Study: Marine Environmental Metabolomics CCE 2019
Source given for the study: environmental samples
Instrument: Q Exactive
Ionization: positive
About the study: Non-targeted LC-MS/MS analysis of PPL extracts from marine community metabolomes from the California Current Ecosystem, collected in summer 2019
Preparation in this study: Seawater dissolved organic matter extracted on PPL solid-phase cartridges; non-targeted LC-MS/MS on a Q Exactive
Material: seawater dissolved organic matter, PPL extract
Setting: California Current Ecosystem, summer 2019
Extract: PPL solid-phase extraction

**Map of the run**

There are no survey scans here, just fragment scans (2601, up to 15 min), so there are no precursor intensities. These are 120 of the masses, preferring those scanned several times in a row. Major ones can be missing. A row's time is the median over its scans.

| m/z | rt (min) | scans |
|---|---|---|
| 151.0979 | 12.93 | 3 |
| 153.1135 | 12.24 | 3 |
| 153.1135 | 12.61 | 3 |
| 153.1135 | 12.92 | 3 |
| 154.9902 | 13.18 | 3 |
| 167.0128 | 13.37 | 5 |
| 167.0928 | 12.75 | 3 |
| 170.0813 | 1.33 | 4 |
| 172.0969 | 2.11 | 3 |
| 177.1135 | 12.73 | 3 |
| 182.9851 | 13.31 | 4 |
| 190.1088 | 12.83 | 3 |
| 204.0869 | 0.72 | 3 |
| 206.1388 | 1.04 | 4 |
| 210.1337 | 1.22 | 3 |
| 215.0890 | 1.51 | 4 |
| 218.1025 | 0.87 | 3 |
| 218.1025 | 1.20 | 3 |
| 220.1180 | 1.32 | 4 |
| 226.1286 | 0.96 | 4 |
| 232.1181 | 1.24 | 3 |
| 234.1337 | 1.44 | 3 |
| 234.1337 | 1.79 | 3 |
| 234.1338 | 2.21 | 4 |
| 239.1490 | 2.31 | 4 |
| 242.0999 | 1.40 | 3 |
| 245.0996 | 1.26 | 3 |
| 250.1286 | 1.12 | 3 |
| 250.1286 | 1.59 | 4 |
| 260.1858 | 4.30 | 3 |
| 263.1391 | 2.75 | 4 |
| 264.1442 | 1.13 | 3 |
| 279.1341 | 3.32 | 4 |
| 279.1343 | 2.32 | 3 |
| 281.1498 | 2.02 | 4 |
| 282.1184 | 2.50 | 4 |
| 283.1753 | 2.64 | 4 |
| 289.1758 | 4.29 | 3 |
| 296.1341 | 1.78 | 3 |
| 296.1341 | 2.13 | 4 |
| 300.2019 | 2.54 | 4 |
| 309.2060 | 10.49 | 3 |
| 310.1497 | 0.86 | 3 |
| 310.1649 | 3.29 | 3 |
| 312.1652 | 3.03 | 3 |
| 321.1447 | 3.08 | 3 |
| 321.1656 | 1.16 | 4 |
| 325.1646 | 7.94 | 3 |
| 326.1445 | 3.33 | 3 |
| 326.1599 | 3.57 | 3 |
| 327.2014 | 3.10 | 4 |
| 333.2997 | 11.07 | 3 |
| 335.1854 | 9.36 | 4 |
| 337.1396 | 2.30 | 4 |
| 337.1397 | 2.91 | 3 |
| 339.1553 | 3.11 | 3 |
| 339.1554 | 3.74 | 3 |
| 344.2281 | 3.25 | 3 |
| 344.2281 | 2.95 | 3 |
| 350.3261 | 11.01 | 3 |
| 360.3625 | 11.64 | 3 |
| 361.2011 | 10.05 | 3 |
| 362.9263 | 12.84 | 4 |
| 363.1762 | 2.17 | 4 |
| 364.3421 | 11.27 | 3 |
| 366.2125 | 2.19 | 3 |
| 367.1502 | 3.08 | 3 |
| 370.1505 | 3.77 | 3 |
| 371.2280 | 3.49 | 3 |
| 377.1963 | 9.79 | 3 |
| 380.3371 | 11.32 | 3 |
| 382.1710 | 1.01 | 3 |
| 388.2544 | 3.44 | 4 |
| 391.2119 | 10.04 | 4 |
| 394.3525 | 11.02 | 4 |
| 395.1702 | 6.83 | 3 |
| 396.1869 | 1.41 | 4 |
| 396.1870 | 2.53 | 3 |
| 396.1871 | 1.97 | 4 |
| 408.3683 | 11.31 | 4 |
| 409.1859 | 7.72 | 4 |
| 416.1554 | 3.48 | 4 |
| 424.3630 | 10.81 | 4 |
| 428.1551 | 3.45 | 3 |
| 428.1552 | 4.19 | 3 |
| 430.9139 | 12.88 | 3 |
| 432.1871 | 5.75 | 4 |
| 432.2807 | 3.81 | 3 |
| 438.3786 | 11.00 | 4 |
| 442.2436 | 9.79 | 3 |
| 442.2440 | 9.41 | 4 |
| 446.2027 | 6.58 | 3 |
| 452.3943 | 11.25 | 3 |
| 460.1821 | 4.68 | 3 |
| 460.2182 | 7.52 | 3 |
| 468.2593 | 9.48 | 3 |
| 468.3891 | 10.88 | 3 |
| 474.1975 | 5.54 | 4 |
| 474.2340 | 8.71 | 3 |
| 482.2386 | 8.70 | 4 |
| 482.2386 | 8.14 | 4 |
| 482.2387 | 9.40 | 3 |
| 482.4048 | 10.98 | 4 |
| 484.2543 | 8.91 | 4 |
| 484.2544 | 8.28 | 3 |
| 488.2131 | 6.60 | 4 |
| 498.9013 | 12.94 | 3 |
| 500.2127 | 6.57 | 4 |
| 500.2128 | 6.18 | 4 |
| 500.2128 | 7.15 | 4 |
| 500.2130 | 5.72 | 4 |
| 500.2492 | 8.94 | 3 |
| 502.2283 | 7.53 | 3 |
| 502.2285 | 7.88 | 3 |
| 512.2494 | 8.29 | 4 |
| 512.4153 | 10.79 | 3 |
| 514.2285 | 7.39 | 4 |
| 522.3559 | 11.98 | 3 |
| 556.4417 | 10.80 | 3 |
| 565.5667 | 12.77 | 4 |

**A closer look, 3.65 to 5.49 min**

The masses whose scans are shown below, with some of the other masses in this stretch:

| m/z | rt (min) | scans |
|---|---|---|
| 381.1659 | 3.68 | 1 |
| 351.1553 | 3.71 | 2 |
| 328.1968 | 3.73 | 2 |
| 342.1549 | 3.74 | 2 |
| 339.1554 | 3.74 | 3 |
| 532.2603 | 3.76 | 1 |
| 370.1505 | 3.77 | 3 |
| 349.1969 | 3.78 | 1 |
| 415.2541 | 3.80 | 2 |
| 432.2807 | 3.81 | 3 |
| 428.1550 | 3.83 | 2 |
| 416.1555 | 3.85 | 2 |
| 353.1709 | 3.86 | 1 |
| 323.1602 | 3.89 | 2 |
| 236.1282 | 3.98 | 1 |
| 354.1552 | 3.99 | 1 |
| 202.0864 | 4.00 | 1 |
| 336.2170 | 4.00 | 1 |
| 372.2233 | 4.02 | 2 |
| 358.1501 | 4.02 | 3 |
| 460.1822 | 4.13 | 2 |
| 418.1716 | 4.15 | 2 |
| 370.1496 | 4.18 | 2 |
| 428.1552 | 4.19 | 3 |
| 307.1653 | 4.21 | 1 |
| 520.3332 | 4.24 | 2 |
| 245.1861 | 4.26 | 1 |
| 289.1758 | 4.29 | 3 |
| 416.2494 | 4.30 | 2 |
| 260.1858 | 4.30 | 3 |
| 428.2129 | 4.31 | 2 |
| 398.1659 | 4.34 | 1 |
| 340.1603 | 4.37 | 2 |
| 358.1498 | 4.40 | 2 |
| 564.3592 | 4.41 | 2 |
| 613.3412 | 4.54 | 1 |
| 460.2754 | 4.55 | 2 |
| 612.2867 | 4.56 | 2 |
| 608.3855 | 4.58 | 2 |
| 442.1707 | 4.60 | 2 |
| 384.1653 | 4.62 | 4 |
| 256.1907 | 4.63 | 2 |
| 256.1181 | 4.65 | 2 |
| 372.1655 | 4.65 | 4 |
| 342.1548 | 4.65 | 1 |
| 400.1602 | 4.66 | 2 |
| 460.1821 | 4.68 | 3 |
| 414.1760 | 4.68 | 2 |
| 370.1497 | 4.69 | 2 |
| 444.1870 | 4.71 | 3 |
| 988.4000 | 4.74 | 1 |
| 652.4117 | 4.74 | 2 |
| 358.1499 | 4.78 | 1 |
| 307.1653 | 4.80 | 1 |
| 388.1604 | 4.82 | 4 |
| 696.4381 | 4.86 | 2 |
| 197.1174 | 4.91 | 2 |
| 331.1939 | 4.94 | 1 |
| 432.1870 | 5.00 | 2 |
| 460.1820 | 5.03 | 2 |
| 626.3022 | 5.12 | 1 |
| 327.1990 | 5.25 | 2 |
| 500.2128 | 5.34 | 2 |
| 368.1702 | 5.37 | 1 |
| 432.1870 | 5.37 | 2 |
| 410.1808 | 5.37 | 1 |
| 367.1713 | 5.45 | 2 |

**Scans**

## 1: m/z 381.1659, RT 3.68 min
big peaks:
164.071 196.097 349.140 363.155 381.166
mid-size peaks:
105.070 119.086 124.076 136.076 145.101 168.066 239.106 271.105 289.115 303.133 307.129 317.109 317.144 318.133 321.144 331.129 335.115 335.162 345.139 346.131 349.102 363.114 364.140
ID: Ion C18H25N2O7+, likely [M+H]+ of C18H24N2O7; structure open.
Assigned peaks:
  105.070 C8H9+
  119.086 C9H11+
  124.076 C7H10NO+
  136.076 C8H10NO+
  145.101 C11H13+
  164.071 C9H10NO2+
  168.066 C8H10NO3+
  196.097 C10H14NO3+
  239.106 C16H15O2+
  303.133 C13H21NO7+•
  307.129 C15H19N2O5+ (C3H6O2 lost)
  321.144 C16H21N2O5+ (C2H4O2 lost)
  331.129 C17H19N2O5+
  335.162 C17H23N2O5+ (CH2O2 lost)
  349.140 C17H21N2O6+ (CH4O lost)
  363.155 C18H23N2O6+ (H2O lost)
  364.140 C18H22NO7+ (NH3 lost)
  381.166 C18H25N2O7+ precursor

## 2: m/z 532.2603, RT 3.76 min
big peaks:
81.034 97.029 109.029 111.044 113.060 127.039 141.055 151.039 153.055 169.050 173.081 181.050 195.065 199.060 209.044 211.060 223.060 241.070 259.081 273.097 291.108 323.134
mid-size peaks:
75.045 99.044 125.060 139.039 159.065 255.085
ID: Ion C21H42NO14+, likely [M+NH4]+ of C21H38O14; structure open.
Assigned peaks:
  75.045 C3H7O2+
  81.034 C5H5O+
  97.029 C5H5O2+
  99.044 C5H7O2+
  109.029 C6H5O2+
  111.044 C6H7O2+
  113.060 C6H9O2+
  125.060 C7H9O2+
  127.039 C6H7O3+
  139.039 C7H7O3+
  141.055 C7H9O3+
  151.039 C8H7O3+
  153.055 C8H9O3+
  159.065 C7H11O4+
  169.050 C8H9O4+
  173.081 C8H13O4+
  181.050 C9H9O4+
  195.065 C10H11O4+
  199.060 C9H11O5+
  209.044 C10H9O5+
  211.060 C10H11O5+
  223.060 C11H11O5+
  241.070 C11H13O6+
  259.081 C11H15O7+
  273.097 C12H17O7+
  291.108 C12H19O8+
  323.134 C13H23O9+

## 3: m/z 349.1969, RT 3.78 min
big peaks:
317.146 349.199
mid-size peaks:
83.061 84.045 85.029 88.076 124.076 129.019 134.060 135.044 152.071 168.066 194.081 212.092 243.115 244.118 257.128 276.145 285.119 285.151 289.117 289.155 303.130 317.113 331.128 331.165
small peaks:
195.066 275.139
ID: Low-mass fragments fit 129.019 C5H5O4+, 124.076 C7H10NO+, 88.076 C4H10NO+, 85.029 C4H5O2+, 84.045 C4H6NO+, 83.061 C4H7N2+. Tentative formulas, best first: C15H29N2O7+, score 0.11. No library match.

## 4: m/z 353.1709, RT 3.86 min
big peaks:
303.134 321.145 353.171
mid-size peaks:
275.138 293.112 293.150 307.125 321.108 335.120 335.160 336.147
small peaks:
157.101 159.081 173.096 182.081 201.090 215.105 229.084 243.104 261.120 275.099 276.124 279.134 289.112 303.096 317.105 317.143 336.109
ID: Losses from the precursor: CH4O to 321.145, C2H4O2 to 293.150. Tentative formulas, best first: C17H25N2O6+, score 0.93. The first would be C17H24N2O6 as [M+H]+. If C17H25N2O6+: fragments: 335.160 C17H23N2O5+, 321.145 C16H21N2O5+, 303.134 C16H19N2O4+, 293.150 C15H21N2O4+, 279.134 C14H19N2O4+, 276.124 C15H18NO4+, 182.081 C9H12NO3+, 173.096 C12H13O+, 159.081 C11H11O+, 157.101 C12H13+. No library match.

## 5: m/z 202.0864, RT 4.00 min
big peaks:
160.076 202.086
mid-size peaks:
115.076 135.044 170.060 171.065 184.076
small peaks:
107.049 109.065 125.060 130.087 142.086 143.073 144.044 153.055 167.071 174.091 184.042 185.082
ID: The ion is C12H12NO2+.
Assigned peaks:
  135.044 C8H7O2+ (C4H5N lost)
  160.076 C10H10NO+ (C2H2O lost)
  170.060 C11H8NO+ (CH4O lost)
  174.091 C11H12NO+ (CO lost)
  184.076 C12H10NO+ (H2O lost)
  202.086 C12H12NO2+ precursor

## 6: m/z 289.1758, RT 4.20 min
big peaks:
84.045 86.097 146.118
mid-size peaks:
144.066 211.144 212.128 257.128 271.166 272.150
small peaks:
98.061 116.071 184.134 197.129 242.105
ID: Ion C13H25N2O5+, likely [M+H]+ of C13H24N2O5; structure open.
Assigned peaks:
  84.045 C4H6NO+
  86.097 C5H12N+
  98.061 C5H8NO+
  116.071 C5H10NO2+
  144.066 C6H10NO3+
  146.118 C7H16NO2+
  197.129 C10H17N2O2+ (C3H8O3 lost)
  211.144 C11H19N2O2+ (C2H6O3 lost)
  212.128 C11H18NO3+ (C2H7NO2 lost)
  271.166 C13H23N2O4+ (H2O lost)
  272.150 C13H22NO5+ (NH3 lost)
Chance of each structure for C13H24N2O5 [M+H]+:
  COC(=O)C(N)CCC(=O)NC(CC(C)C)C(=O)OC (in silico): 13%
  other: 87%

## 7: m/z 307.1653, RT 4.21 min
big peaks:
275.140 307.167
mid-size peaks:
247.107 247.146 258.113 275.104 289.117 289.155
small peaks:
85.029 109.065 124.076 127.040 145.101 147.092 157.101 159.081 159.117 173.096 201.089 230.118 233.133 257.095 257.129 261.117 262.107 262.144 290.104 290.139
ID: Ion C16H23N2O4+, likely [M+H]+ of C16H22N2O4; structure open.
Assigned peaks:
  85.029 C4H5O2+
  109.065 C7H9O+
  124.076 C7H10NO+
  127.040 C6H7O3+
  145.101 C11H13+
  147.092 C9H11N2+
  157.101 C12H13+
  159.081 C11H11O+
  159.117 C12H15+
  173.096 C12H13O+
  230.118 C14H16NO2+ (C2H7NO2 lost)
  247.107 C13H15N2O3+ (C3H8O lost)
  257.129 C15H17N2O2+
  258.113 C15H16NO3+
  262.107 C14H16NO4+ (C2H7N lost)
  262.144 C15H20NO3+ (CH3NO lost)
  275.140 C15H19N2O3+ (CH4O lost)
  289.155 C16H21N2O3+ (H2O lost)
  290.139 C16H20NO4+ (NH3 lost)
  307.167 C16H23N2O4+ precursor

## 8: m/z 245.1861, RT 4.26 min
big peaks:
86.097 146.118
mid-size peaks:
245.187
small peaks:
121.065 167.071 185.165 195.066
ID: Ion C12H25N2O3+, likely [M+H]+ of C12H24N2O3; structure open. Class: Carboxylic acids and derivatives.
Assigned peaks:
  86.097 C5H12N+
  146.118 C7H16NO2+ (C5H9NO lost)
  185.165 C10H21N2O+ (C2H4O2 lost)
  245.187 C12H25N2O3+ precursor
Chance of each structure for C12H24N2O3 [M+H]+:
  COC(=O)C(CC(C)C)NC(=O)C(N)C(C)C: 12%
  other: 88%

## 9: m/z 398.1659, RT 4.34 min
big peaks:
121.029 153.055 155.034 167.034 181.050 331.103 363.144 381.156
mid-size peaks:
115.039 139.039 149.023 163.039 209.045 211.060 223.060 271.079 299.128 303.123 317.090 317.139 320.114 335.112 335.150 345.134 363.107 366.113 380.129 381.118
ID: Ion C15H28NO11+, likely [M+NH4]+ of C15H24O11; structure open.
Assigned peaks:
  115.039 C5H7O3+
  121.029 C7H5O2+
  139.039 C7H7O3+
  149.023 C8H5O3+
  153.055 C8H9O3+
  155.034 C7H7O4+
  163.039 C9H7O3+
  167.034 C8H7O4+
  181.050 C9H9O4+
  209.045 C10H9O5+
  211.060 C10H11O5+
  331.103 C14H19O9+

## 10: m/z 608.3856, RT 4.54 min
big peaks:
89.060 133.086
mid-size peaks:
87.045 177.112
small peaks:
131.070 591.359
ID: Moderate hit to HO-PEG13-OH, OCCOCCOCCOCCOCCOCCOCCOCCOCCOCCOCCOCCOCCO; C26H54O14 as [M+NH4]+. The formula is firmer than the structure.
Assigned peaks:
  87.045 C4H7O2+
  89.060 C4H9O2+
  133.086 C6H13O3+
  177.112 C8H17O4+

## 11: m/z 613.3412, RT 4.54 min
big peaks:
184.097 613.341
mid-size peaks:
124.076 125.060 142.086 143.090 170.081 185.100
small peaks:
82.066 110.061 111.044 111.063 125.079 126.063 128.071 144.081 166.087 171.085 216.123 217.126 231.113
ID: Comes out with scan 10, and the two masses fit one molecule, C26H54O14, as [M+NH4]+ there and [M+Na]+ here. The ion is then C26H54NaO14+.

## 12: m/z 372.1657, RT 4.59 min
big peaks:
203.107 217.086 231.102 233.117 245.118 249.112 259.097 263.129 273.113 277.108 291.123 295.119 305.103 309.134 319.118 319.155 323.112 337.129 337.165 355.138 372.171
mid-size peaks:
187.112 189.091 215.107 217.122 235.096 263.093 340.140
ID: Ion C17H26NO8+, likely [M+NH4]+ of C17H22O8; structure open.
Assigned peaks:
  187.112 C13H15O+
  189.091 C12H13O2+
  203.107 C13H15O2+
  215.107 C14H15O2+
  217.122 C14H17O2+
  231.102 C14H15O3+
  233.117 C14H17O3+
  235.096 C13H15O4+
  245.118 C15H17O3+
  249.112 C14H17O4+
  259.097 C15H15O4+
  263.093 C14H15O5+
  263.129 C15H19O4+
  273.113 C16H17O4+
  277.108 C15H17O5+
  291.123 C16H19O5+
  295.119 C15H19O6+ (C2H7NO2 lost)
  305.103 C16H17O6+
  309.134 C16H21O6+ (CH5NO2 lost)
  319.118 C17H19O6+ (2 H2O + NH3 lost)
  337.129 C17H21O7+ (H2O + NH3 lost)
  340.140 C16H22NO7+ (CH4O lost)

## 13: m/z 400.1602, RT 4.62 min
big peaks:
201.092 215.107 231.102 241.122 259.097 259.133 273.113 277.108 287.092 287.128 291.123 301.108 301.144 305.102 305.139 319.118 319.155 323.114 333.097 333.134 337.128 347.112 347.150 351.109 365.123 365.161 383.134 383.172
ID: Ion C18H26NO9+, likely [M+NH4]+ of C18H22O9; structure open.
Assigned peaks:
  201.092 C13H13O2+
  215.107 C14H15O2+
  231.102 C14H15O3+
  241.122 C16H17O2+
  259.097 C15H15O4+
  259.133 C16H19O3+
  273.113 C16H17O4+
  277.108 C15H17O5+
  287.092 C16H15O5+
  287.128 C17H19O4+
  291.123 C16H19O5+
  301.108 C17H17O5+
  305.102 C16H17O6+
  305.139 C17H21O5+ (CH5NO4 lost)
  319.118 C17H19O6+
  323.114 C16H19O7+ (C2H7NO2 lost)
  333.097 C17H17O7+
  337.128 C17H21O7+ (CH5NO2 lost)
  347.112 C18H19O7+ (2 H2O + NH3 lost)
  351.109 C17H19O8+
  365.123 C18H21O8+ (H2O + NH3 lost)
  383.134 C18H23O9+ (NH3 lost)

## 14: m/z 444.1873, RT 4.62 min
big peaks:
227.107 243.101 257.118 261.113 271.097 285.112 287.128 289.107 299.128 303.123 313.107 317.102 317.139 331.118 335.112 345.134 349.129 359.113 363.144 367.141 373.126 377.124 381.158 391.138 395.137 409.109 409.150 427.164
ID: Ion C20H30NO10+, likely [M+NH4]+ of C20H26O10; structure open.
Assigned peaks:
  227.107 C15H15O2+
  243.101 C15H15O3+
  261.113 C15H17O4+
  285.112 C17H17O4+
  287.128 C17H19O4+
  299.128 C18H19O4+
  303.123 C17H19O5+
  313.107 C18H17O5+
  317.102 C17H17O6+
  317.139 C18H21O5+
  331.118 C18H19O6+
  335.112 C17H19O7+
  345.134 C19H21O6+
  349.129 C18H21O7+
  359.113 C19H19O7+
  363.144 C19H23O7+
  367.141 C18H23O8+ (C2H7NO2 lost)
  377.124 C19H21O8+
  391.138 C20H23O8+ (2 H2O + NH3 lost)
  409.150 C20H25O9+ (H2O + NH3 lost)

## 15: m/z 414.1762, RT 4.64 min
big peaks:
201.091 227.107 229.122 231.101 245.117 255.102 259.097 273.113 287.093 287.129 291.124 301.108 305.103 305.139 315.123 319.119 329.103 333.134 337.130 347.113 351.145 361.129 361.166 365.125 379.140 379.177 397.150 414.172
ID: Ion C19H28NO9+, likely [M+NH4]+ of C19H24O9; structure open.
Assigned peaks:
  201.091 C13H13O2+
  227.107 C15H15O2+
  229.122 C15H17O2+
  231.101 C14H15O3+
  245.117 C15H17O3+
  255.102 C16H15O3+
  273.113 C16H17O4+
  287.093 C16H15O5+
  287.129 C17H19O4+
  291.124 C16H19O5+
  301.108 C17H17O5+
  305.103 C16H17O6+
  305.139 C17H21O5+
  315.123 C18H19O5+
  319.119 C17H19O6+
  329.103 C18H17O6+
  333.134 C18H21O6+
  337.130 C17H21O7+ (C2H7NO2 lost)
  347.113 C18H19O7+
  351.145 C18H23O7+ (CH5NO2 lost)
  361.129 C19H21O7+ (2 H2O + NH3 lost)
  379.140 C19H23O8+ (H2O + NH3 lost)
  397.150 C19H25O9+ (NH3 lost)
  414.172 C19H28NO9+ precursor

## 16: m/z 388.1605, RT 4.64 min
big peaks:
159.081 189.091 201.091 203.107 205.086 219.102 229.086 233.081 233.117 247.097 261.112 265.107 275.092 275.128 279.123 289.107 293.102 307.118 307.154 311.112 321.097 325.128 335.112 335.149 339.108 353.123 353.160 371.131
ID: Ion C17H26NO9+, likely [M+NH4]+ of C17H22O9; structure open. Class: Prenol lipids.
Assigned peaks:
  159.081 C11H11O+
  189.091 C12H13O2+
  201.091 C13H13O2+
  203.107 C13H15O2+
  205.086 C12H13O3+
  219.102 C13H15O3+
  229.086 C14H13O3+
  233.117 C14H17O3+
  247.097 C14H15O4+
  261.112 C15H17O4+
  265.107 C14H17O5+
  275.092 C15H15O5+
  275.128 C16H19O4+
  279.123 C15H19O5+
  289.107 C16H17O5+
  293.102 C15H17O6+
  307.118 C16H19O6+
  311.112 C15H19O7+ (C2H7NO2 lost)
  321.097 C16H17O7+
  325.128 C16H21O7+ (CH5NO2 lost)
  335.112 C17H19O7+ (2 H2O + NH3 lost)
  339.108 C16H19O8+
  353.123 C17H21O8+ (H2O + NH3 lost)

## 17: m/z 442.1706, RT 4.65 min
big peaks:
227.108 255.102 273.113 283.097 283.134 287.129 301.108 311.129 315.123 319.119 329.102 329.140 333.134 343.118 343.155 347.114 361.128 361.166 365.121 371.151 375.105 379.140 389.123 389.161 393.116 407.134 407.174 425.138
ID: Ion C20H28NO10+, likely [M+NH4]+ of C20H24O10; structure open.
Assigned peaks:
  227.108 C15H15O2+
  273.113 C16H17O4+
  283.097 C17H15O4+
  283.134 C18H19O3+
  287.129 C17H19O4+
  301.108 C17H17O5+
  311.129 C19H19O4+
  315.123 C18H19O5+
  319.119 C17H19O6+
  329.102 C18H17O6+
  329.140 C19H21O5+
  333.134 C18H21O6+
  343.118 C19H19O6+
  347.114 C18H19O7+
  361.128 C19H21O7+
  379.140 C19H23O8+ (CH5NO2 lost)
  389.123 C20H21O8+ (2 H2O + NH3 lost)
  407.134 C20H23O9+ (H2O + NH3 lost)

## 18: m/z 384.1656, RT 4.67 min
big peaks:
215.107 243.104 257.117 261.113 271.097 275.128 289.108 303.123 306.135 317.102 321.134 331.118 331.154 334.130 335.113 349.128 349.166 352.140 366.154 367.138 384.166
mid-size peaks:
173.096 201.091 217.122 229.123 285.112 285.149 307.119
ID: The ion is C18H26NO8+.
Assigned peaks:
  173.096 C12H13O+
  201.091 C13H13O2+
  215.107 C14H15O2+
  217.122 C14H17O2+
  229.123 C15H17O2+
  257.117 C16H17O3+
  261.113 C15H17O4+
  271.097 C16H15O4+
  275.128 C16H19O4+
  285.112 C17H17O4+
  289.108 C16H17O5+
  303.123 C17H19O5+
  306.135 C16H20NO5+ (C2H6O3 lost)
  307.119 C16H19O6+ (C2H7NO2 lost)
  317.102 C17H17O6+
  321.134 C17H21O6+ (CH5NO2 lost)
  331.118 C18H19O6+ (2 H2O + NH3 lost)
  334.130 C17H20NO6+
  335.113 C17H19O7+
  349.128 C18H21O7+ (H2O + NH3 lost)
  352.140 C17H22NO7+ (CH4O lost)
  384.166 C18H26NO8+ precursor

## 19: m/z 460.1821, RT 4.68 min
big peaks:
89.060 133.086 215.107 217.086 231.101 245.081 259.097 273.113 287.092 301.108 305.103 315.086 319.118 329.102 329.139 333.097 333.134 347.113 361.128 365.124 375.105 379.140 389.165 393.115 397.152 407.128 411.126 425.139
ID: Ion C20H30NO11+, likely [M+NH4]+ of C20H26O11; structure open.
Assigned peaks:
  89.060 C4H9O2+
  133.086 C6H13O3+
  215.107 C14H15O2+
  217.086 C13H13O3+
  231.101 C14H15O3+
  245.081 C14H13O4+
  301.108 C17H17O5+
  315.086 C17H15O6+
  319.118 C17H19O6+
  329.102 C18H17O6+
  329.139 C19H21O5+
  333.097 C17H17O7+
  333.134 C18H21O6+
  347.113 C18H19O7+
  361.128 C19H21O7+
  365.124 C18H21O8+
  379.140 C19H23O8+

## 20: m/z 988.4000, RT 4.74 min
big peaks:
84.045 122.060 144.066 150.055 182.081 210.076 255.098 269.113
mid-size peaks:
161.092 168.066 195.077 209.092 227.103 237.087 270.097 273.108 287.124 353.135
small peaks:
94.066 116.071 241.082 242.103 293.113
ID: Low-mass fragments fit 168.066 C8H10NO3+, 161.092 C6H13N2O3+, 144.066 C6H10NO3+, 122.060 C7H8NO+, 84.045 C4H6NO+. Commonly read as 84.045 (glutamate or glutamine fragment), though other structures fit. No formula scored well. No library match.

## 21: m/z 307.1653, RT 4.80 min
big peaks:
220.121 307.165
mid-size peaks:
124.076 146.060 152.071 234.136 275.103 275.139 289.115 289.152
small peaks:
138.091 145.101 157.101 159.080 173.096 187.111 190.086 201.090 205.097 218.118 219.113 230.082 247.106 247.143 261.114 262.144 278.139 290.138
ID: Ion formula probably C16H23N2O4+. The call may need more than this one scan.
Assigned peaks:
  124.076 C7H10NO+
  138.091 C8H12NO+
  145.101 C11H13+
  146.060 C9H8NO+
  152.071 C8H10NO2+
  157.101 C12H13+
  159.080 C11H11O+
  173.096 C12H13O+
  187.111 C13H15O+
  190.086 C11H12NO2+
  205.097 C11H13N2O2+
  218.118 C13H16NO2+ (C3H7NO2 lost)
  219.113 C12H15N2O2+ (C4H8O2 lost)
  220.121 C12H16N2O2+•
  230.082 C13H12NO3+
  234.136 C13H18N2O2+•
  262.144 C15H20NO3+ (CH3NO lost)
  275.139 C15H19N2O3+ (CH4O lost)
  278.139 C15H20NO4+ (CH3N lost)
  290.138 C16H20NO4+ (NH3 lost)
  307.165 C16H23N2O4+ precursor
Chance of each structure for C16H22N2O4 [M+H]+:
  COC(=O)C(CCC(=O)NCCc1ccccc1)NC(C)=O (in silico): 11%
  other: 89%

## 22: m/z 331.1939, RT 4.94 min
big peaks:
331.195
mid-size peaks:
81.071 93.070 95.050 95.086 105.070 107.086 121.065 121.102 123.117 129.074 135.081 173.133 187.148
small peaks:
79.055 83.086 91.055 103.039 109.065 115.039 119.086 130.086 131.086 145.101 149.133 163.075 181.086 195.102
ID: Low-mass fragments fit 173.133 C13H17+, 149.133 C11H17+, 145.101 C11H13+, 131.086 C10H11+, 130.086 C6H12NO2+, 123.117 C9H15+, 121.102 C9H13+, 121.065 C8H9O+, 119.086 C9H11+, 115.039 C5H7O3+, 109.065 C7H9O+, 107.086 C8H11+, 105.070 C8H9+, 103.039 C4H7O3+, 95.086 C7H11+, 95.050 C6H7O+, 93.070 C7H9+, 91.055 C7H7+, 83.086 C6H11+, 81.071 C6H9+, 79.055 C6H7+. Commonly read as 91.055 (benzyl or tropylium), though other structures fit. No formula scored well. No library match.

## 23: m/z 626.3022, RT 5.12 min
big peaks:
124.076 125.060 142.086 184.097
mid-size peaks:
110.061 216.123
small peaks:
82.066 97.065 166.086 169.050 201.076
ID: Tentative formulas, best first: C27H48NO15+, score 0.90. If C27H48NO15+: assigned ions: 216.123 C10H18NO4+, 184.097 C9H14NO3+, 125.060 C7H9O2+. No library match.

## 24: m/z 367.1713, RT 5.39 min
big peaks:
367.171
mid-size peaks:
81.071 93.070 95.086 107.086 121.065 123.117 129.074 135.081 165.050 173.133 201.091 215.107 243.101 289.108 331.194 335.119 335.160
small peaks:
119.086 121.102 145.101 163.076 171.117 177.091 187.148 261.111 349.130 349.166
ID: Losses from the precursor: HCl to 331.194. Low-mass fragments fit 173.133 C13H17+, 171.117 C13H15+, 145.101 C11H13+, 135.081 C9H11O+, 123.117 C9H15+, 121.102 C9H13+, 121.065 C8H9O+, 119.086 C9H11+, 107.086 C8H11+, 95.086 C7H11+, 93.070 C7H9+, 81.071 C6H9+. No formula scored well. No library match.

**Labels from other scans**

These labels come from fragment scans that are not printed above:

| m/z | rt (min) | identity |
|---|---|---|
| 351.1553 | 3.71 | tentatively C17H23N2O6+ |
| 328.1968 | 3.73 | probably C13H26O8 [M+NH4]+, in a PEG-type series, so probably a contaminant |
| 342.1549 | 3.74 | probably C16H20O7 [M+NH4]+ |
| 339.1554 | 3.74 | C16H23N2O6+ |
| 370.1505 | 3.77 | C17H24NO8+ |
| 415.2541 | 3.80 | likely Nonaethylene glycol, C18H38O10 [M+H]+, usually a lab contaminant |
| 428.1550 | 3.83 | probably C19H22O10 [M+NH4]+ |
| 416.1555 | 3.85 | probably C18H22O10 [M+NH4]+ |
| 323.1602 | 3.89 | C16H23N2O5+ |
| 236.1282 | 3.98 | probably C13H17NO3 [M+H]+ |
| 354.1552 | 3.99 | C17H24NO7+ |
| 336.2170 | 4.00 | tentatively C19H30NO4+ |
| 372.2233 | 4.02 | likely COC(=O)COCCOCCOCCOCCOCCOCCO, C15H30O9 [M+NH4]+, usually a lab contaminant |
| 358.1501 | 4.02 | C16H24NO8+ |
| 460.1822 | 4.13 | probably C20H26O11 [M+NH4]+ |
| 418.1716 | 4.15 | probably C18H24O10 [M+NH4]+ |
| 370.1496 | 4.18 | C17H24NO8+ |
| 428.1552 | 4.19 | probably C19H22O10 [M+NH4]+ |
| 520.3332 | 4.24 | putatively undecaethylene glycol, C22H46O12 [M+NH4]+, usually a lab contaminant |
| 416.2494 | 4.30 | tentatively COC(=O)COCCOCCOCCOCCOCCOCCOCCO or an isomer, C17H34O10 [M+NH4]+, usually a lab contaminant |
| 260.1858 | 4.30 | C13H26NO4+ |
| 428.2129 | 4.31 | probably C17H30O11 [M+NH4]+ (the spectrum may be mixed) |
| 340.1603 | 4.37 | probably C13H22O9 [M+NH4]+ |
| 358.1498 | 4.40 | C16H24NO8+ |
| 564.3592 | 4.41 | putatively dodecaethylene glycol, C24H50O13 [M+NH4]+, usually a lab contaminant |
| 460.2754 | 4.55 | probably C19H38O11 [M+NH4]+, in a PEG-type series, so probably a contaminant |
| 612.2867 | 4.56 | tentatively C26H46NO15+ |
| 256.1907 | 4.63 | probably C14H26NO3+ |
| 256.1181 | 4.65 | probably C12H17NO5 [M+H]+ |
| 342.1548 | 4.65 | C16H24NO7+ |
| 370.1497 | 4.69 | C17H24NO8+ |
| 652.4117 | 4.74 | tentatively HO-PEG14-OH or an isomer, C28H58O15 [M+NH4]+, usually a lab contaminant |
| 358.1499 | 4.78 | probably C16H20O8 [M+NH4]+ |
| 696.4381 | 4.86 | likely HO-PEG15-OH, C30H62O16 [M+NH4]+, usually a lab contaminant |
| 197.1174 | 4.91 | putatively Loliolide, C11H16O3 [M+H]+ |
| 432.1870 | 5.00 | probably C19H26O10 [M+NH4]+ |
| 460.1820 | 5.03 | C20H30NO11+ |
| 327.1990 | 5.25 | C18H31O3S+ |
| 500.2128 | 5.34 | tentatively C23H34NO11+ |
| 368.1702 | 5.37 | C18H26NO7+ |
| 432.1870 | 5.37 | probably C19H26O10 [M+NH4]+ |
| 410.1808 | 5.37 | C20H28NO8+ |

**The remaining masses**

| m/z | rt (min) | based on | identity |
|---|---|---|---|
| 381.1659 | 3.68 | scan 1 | probably C18H24N2O7 [M+H]+ |
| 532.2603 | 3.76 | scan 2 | probably C21H38O14 [M+NH4]+ |
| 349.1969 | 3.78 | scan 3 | unlabelled |
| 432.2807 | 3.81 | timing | probably [M+NH4]+ of the molecule that gives 415.2541 (likely Nonaethylene glycol), usually a lab contaminant |
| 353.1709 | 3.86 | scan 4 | unlabelled |
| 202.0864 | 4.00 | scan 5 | C12H12NO2+ |
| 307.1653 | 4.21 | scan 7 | probably C16H22N2O4 [M+H]+ |
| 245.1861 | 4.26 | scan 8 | probably C12H24N2O3 [M+H]+ |
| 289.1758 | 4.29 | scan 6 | probably C13H24N2O5 [M+H]+ |
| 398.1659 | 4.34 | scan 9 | probably C15H24O11 [M+NH4]+ |
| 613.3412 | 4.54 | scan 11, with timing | probably [M+Na]+ of the molecule that gives 608.3855 (tentatively HO-PEG13-OH or an isomer), usually a lab contaminant |
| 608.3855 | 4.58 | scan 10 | tentatively HO-PEG13-OH or an isomer, C26H54O14 [M+NH4]+, usually a lab contaminant |
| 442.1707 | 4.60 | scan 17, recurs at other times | probably C20H24O10 [M+NH4]+ (perhaps background, or a peak's tail) |
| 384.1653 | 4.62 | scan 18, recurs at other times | C18H26NO8+ (perhaps background, or a peak's tail) |
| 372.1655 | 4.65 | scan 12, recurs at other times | probably C17H22O8 [M+NH4]+ (perhaps background, or a peak's tail) |
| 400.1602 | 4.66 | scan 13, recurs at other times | probably C18H22O9 [M+NH4]+ (perhaps background, or a peak's tail) |
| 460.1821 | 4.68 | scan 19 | probably C20H26O11 [M+NH4]+ |
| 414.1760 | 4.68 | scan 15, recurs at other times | probably C19H24O9 [M+NH4]+ (perhaps background, or a peak's tail) |
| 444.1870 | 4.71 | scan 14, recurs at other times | probably C20H26O10 [M+NH4]+ (perhaps background, or a peak's tail) |
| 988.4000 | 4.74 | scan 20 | unlabelled |
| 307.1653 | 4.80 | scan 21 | tentatively C16H23N2O4+ |
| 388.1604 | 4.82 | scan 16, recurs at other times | probably C17H22O9 [M+NH4]+ (perhaps background, or a peak's tail) |
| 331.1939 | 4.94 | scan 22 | unlabelled |
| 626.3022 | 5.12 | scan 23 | unlabelled |
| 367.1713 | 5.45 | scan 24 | unlabelled |

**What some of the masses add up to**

- At 3.80 min, 2 masses probably come from one molecule, likely Nonaethylene glycol (C18H38O10), usually a lab contaminant: 415.2541 [M+H]+ and 432.2807 [M+NH4]+.
- At 4.58 min, 2 masses probably come from one molecule, tentatively HO-PEG13-OH or an isomer (C26H54O14), usually a lab contaminant: 608.3855 [M+NH4]+ and 613.3412 [M+Na]+.